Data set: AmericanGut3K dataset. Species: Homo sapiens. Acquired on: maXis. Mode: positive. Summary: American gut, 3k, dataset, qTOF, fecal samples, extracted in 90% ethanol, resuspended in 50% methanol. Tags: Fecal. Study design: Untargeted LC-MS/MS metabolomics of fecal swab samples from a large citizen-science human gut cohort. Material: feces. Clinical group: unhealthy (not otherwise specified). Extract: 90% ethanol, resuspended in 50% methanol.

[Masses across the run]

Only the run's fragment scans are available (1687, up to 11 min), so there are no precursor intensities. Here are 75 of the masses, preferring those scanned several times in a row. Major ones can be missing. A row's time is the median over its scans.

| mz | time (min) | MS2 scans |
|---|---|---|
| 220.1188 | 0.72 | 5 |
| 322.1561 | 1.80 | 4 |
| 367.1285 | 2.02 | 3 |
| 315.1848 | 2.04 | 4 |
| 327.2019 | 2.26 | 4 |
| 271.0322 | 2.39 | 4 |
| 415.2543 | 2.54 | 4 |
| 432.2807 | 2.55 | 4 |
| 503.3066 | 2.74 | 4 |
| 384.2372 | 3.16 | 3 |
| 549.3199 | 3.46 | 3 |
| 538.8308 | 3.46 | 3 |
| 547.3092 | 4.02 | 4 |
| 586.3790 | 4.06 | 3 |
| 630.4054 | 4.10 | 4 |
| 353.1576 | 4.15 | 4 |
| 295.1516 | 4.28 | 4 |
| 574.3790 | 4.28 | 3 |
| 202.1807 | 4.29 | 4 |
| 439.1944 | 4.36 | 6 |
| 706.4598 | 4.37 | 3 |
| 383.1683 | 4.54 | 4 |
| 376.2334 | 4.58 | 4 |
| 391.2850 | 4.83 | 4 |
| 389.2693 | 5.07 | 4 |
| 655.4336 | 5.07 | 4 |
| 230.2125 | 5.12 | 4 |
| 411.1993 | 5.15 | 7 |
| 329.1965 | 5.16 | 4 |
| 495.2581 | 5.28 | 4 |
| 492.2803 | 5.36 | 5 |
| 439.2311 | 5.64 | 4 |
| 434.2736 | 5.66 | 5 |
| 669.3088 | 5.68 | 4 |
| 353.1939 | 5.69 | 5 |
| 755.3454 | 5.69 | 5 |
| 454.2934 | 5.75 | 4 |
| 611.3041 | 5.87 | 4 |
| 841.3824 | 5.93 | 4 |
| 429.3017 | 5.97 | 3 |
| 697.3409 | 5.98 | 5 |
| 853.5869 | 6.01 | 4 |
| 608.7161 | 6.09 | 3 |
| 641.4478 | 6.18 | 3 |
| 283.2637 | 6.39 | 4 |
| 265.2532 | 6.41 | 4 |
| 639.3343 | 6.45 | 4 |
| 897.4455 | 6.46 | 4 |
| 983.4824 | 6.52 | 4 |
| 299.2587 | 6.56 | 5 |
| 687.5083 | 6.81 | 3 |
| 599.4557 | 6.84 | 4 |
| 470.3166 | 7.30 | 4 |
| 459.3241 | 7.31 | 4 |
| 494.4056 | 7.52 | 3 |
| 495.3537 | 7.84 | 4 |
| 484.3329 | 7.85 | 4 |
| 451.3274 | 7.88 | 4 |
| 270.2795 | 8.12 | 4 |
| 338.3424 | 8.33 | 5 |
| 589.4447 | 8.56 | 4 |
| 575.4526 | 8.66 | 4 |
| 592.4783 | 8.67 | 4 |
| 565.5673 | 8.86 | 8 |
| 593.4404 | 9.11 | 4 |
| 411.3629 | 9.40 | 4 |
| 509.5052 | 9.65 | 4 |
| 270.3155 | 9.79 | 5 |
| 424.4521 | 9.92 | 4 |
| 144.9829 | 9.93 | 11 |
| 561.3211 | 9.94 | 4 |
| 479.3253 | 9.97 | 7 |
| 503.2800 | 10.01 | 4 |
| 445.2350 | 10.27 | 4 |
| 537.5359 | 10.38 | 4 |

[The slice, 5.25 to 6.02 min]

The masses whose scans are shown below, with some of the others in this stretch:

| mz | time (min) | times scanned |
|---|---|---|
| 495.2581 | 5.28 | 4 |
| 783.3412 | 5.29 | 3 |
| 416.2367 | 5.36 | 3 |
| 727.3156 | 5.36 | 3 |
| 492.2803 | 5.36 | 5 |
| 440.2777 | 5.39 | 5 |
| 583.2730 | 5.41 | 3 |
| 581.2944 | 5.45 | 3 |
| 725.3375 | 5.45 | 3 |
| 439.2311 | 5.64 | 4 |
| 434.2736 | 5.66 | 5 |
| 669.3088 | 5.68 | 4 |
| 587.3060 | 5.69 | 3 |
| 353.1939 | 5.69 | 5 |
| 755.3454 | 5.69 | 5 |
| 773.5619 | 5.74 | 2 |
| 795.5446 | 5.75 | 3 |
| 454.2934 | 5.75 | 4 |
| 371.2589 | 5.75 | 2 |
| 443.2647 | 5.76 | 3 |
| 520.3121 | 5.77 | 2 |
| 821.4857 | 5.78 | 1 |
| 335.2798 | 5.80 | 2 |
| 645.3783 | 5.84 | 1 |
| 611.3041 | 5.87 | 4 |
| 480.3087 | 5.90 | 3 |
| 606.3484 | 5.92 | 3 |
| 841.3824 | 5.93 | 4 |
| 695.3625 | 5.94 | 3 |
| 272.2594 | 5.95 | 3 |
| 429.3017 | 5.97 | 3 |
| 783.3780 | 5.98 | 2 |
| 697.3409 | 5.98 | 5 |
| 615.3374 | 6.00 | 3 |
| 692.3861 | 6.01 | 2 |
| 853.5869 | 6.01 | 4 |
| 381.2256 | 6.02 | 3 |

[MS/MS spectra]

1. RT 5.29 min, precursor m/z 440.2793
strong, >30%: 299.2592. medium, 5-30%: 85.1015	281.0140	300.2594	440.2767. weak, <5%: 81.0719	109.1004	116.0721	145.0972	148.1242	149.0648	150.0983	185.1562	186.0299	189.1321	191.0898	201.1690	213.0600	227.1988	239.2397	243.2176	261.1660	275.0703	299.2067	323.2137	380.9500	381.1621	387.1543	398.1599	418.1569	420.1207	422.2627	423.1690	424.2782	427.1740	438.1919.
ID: Lipid: LPE 15:0 (C20H42NO7P, [M+H]+). The spectrum gives chain length, not branching or attachment site.
Assigned peaks:
- 440.2767 = precursor
- 299.2592 = C18H35O3+ (loss of C2H8NO4P)
- 85.1015 = C6H13+

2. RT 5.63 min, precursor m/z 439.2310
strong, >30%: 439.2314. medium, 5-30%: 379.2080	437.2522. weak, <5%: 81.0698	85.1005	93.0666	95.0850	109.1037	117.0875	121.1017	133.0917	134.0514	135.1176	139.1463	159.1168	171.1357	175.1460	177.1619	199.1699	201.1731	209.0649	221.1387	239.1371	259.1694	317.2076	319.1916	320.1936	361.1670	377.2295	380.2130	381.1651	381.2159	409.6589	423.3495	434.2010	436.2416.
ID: Ion C21H36NaO8+, likely [M+Na]+ of C21H36O8; structure open. (p = 0.96).
Assigned peaks:
- 439.2314 = precursor
- 379.2080 = C19H32NaO6+ (loss of C2H4O2)
- 377.2295 = C20H34NaO5+ (loss of CH2O3)
- 319.1916 = C19H27O4+
- 317.2076 = C18H30NaO3+ (loss of C3H6O5)
- 221.1387 = C10H21O5+
- 209.0649 = C7H13O7+
- 199.1699 = C12H23O2+
- 159.1168 = C12H15+
- 135.1176 = C10H15+
- 121.1017 = C9H13+
- 95.0850 = C7H11+
- 85.1005 = C6H13+
- 81.0698 = C6H9+

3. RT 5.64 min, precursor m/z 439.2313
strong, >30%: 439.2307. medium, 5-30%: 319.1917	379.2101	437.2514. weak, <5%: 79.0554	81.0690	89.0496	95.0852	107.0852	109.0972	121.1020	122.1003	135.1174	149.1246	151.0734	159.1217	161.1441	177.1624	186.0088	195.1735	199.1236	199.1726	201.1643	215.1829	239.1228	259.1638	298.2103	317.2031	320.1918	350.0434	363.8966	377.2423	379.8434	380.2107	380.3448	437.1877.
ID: Ion C21H36NaO8+, likely [M+Na]+ of C21H36O8; structure open. (p = 0.95).
Assigned peaks:
- 439.2307 = precursor
- 379.2101 = C19H32NaO6+ (loss of C2H4O2)
- 319.1917 = C19H27O4+
- 201.1643 = C15H21+
- 195.1735 = C13H23O+
- 151.0734 = C7H12NaO2+
- 135.1174 = C10H15+
- 121.1020 = C9H13+
- 107.0852 = C8H11+
- 95.0852 = C7H11+
- 81.0690 = C6H9+

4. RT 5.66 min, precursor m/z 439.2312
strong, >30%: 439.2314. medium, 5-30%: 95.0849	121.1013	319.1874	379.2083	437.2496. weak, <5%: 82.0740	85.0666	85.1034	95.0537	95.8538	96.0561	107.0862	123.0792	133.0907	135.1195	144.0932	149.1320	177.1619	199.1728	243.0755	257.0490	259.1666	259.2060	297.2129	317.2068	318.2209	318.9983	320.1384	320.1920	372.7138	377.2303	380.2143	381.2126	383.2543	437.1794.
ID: Ion C21H36NaO8+, likely [M+Na]+ of C21H36O8; structure open. (p = 0.95). Class: Carboxylic acids and derivatives.
Assigned peaks:
- 439.2314 = precursor
- 379.2083 = C19H32NaO6+ (loss of C2H4O2)
- 377.2303 = C20H34NaO5+ (loss of CH2O3)
- 319.1874 = C17H28NaO4+ (loss of C4H8O4)
- 259.2060 = C18H27O+
- 259.1666 = C15H24NaO2+ (loss of C6H12O6)
- 149.1320 = C11H17+
- 123.0792 = C6H12NaO+
- 121.1013 = C9H13+
- 107.0862 = C8H11+
- 95.0849 = C7H11+

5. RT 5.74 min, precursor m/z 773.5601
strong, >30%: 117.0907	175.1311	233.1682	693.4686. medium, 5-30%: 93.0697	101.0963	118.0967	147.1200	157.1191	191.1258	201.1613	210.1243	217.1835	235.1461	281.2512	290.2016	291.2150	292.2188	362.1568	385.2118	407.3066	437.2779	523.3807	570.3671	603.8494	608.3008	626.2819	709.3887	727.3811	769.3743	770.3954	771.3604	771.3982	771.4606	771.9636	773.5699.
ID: Ion formula probably C39H81O14+. This scan alone may not settle the call. Much of the strong signal is not assigned to this ion.

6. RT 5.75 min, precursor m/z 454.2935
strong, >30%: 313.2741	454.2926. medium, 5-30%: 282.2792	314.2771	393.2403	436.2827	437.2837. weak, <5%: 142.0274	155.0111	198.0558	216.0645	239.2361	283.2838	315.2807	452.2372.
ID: Lipid: LPE 16:0 (C21H44NO7P, [M+H]+). Branching and the place of the chain on the backbone are not determined.
Assigned peaks:
- 454.2926 = precursor
- 436.2827 = C21H43NO6P+ (loss of H2O)
- 393.2403 = C19H38O6P+ (loss of C2H7NO)
- 313.2741 = C19H37O3+ (loss of C2H8NO4P)
- 282.2792 = C18H36NO+ (loss of C3H9O6P)

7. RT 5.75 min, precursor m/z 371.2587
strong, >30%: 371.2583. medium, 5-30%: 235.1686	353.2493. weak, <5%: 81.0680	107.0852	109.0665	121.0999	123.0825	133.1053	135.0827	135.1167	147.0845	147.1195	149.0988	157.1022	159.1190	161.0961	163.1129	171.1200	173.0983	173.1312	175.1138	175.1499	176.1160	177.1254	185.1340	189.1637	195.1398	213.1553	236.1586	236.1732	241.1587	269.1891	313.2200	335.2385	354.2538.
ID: Composition C24H35O3+; not identified further. This scan alone may not settle the call.

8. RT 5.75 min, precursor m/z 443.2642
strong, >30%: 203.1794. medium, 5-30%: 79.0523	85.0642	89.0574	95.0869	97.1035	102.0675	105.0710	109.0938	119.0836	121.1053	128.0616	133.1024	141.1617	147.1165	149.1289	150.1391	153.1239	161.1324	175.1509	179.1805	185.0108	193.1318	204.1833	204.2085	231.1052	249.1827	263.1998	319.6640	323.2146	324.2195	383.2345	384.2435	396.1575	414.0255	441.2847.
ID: Ion formula probably C23H39O8+. (p = 0.87).
Assigned peaks:
- 263.1998 = C17H27O2+ (loss of C6H12O6)
- 203.1794 = C15H23+
- 179.1805 = C13H23+
- 161.1324 = C12H17+
- 147.1165 = C11H15+
- 85.0642 = C5H9O+
Possible structures for C23H38O8 [M+H]+ (probability):
- Cochliobolin E, CC(=O)OCC1C2C(COC3OC(CO)C(O)C(O)C3O)=C(C)C1(C)CCC2C(C)C (0.14)
- something else (0.86)

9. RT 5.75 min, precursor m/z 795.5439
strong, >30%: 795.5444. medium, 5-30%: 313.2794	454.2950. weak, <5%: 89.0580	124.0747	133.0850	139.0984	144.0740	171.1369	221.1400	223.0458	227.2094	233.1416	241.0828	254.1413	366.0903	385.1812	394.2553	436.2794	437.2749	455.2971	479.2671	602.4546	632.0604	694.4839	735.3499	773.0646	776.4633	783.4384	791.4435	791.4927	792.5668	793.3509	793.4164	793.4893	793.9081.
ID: Ion formula probably C39H80NaO14+. Another ion of the same compound would help confirm this.

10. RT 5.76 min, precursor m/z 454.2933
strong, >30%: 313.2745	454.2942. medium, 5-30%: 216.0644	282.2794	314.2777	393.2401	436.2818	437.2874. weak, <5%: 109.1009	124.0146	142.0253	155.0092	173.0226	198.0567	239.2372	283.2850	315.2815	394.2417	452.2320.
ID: lysophosphatidylethanolamine; LPE 16:0; C21H44NO7P; [M+H]+. Branching and the place of the chain on the backbone are not determined.
Assigned peaks:
- 454.2942 = precursor
- 436.2818 = C21H43NO6P+ (loss of H2O)
- 393.2401 = C19H38O6P+ (loss of C2H7NO)
- 313.2745 = C19H37O3+ (loss of C2H8NO4P)
- 282.2794 = C18H36NO+ (loss of C3H9O6P)

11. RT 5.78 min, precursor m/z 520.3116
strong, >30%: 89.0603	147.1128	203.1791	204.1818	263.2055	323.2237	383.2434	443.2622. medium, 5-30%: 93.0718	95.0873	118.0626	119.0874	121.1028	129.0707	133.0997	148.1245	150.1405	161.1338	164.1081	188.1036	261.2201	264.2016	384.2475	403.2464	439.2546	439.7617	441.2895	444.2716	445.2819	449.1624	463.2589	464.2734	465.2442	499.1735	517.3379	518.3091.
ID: Ion formula probably C25H46NO10+. This scan alone may not settle the call. (p = 0.81).
Assigned peaks:
- 445.2819 = C23H41O8+ (loss of C2H5NO2)
- 444.2716 = C23H40O8+•
- 443.2622 = C23H39O8+ (loss of C2H7NO2)
- 439.2546 = C20H39O10+ (loss of C5H7N)
- 403.2464 = C24H35O5+
- 383.2434 = C21H35O6+ (loss of C4H11NO4)
- 323.2237 = C19H31O4+ (loss of C6H15NO6)
- 261.2201 = C18H29O+
- 203.1791 = C15H23+
- 164.1081 = C10H14NO+
- 148.1245 = C11H16+•
- 129.0707 = C10H9+
- 89.0603 = C4H9O2+

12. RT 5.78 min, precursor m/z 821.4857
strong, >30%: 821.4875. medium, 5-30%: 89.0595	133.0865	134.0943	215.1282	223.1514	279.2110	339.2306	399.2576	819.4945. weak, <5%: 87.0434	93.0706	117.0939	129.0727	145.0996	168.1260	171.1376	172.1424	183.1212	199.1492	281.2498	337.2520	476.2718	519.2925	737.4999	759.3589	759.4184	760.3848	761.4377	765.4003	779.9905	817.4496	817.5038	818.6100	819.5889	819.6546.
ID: Ion formula probably C39H74NaO16+. Another ion of the same compound would help confirm this.

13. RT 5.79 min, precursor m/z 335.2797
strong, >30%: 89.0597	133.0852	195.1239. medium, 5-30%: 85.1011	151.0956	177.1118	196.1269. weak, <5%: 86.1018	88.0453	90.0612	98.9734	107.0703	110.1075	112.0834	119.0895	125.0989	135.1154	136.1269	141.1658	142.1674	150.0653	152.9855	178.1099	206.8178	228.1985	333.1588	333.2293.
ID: [M+H]+ of C18H38O5; a weak lead is 2-[2-[2-(2-decoxyethoxy)ethoxy]ethoxy]ethanol, CCCCCCCCCCOCCOCCOCCOCCO or something close to it. (p = 0.55).
Assigned peaks:
- 195.1239 = C8H19O5+ (loss of C10H20)
- 151.0956 = C6H15O4+ (loss of C12H24O)
- 85.1011 = C6H13+

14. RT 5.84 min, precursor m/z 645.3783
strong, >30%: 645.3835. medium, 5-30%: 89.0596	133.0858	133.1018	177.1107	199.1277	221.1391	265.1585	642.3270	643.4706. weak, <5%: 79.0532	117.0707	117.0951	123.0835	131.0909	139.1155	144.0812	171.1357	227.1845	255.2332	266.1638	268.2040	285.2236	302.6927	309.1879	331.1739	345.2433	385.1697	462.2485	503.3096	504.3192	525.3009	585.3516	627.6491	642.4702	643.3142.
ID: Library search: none. No confident formula. Fragments with one fitting formula: 144.0812 C10H10N+, 117.0707 C9H9+, 89.0596 C4H9O2+. Often a marker: 89.0596 (polyethylene glycol unit); isomers are possible.

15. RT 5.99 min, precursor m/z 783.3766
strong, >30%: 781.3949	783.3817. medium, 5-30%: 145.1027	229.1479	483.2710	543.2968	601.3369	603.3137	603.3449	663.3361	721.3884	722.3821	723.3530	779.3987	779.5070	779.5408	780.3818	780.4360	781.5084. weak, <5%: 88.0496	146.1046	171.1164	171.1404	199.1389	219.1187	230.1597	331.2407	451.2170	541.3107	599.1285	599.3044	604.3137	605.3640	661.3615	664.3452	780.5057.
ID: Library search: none. No confident formula. Losses from the precursor: C2H4O2 to 723.3530, C6H12O6 to 603.3137. Fragments with one fitting formula: 171.1164 C13H15+.

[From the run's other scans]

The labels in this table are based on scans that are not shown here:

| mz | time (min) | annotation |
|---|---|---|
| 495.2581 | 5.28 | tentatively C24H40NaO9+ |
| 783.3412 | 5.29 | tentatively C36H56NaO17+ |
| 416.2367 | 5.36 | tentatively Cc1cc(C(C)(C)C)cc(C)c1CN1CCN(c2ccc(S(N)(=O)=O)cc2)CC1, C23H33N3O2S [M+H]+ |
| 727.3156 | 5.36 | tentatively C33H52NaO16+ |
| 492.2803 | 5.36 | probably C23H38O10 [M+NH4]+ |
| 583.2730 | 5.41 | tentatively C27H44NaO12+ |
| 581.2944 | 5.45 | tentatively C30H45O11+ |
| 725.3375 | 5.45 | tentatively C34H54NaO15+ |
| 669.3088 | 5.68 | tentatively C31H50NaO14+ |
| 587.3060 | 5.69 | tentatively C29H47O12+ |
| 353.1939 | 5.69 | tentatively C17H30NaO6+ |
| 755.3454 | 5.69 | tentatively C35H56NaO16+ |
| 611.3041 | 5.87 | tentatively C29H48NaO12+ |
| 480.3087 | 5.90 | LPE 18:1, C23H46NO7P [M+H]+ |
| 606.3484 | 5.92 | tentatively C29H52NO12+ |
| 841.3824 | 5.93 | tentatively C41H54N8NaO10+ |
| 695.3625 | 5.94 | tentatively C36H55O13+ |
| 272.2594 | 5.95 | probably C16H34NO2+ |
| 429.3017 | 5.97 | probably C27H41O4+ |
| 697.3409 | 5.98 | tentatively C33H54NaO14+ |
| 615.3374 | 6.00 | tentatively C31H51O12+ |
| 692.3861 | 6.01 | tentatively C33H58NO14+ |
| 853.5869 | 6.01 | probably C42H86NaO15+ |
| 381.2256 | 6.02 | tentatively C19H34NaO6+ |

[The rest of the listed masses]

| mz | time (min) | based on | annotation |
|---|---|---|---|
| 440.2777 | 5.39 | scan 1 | LPE 15:0, C20H42NO7P [M+H]+ |
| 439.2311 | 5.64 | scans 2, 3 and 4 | probably C21H36O8 [M+Na]+ |
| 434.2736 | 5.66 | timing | probably [M+NH4]+ of the molecule that gives 439.2311 (C21H36O8) |
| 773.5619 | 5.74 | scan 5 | tentatively C39H81O14+ (the spectrum may be mixed) |
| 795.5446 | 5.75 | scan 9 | tentatively C39H80NaO14+ |
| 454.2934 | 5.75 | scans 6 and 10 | LPE 16:0, C21H44NO7P [M+H]+ |
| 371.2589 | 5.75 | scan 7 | probably C24H35O3+ |
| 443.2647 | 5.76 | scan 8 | tentatively C23H39O8+ |
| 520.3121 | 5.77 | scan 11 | tentatively C25H46NO10+ |
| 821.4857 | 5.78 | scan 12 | tentatively C39H74NaO16+ |
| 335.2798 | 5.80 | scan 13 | tentatively 2-[2-[2-(2-decoxyethoxy)ethoxy]ethoxy]ethanol or an isomer, C18H38O5 [M+H]+, usually a lab contaminant |
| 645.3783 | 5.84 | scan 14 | no label |
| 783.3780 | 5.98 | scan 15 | no label |

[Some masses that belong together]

- At 5.64 min, 2 masses probably come from one molecule, C21H36O8: 439.2311 [M+Na]+ and 434.2736 [M+NH4]+.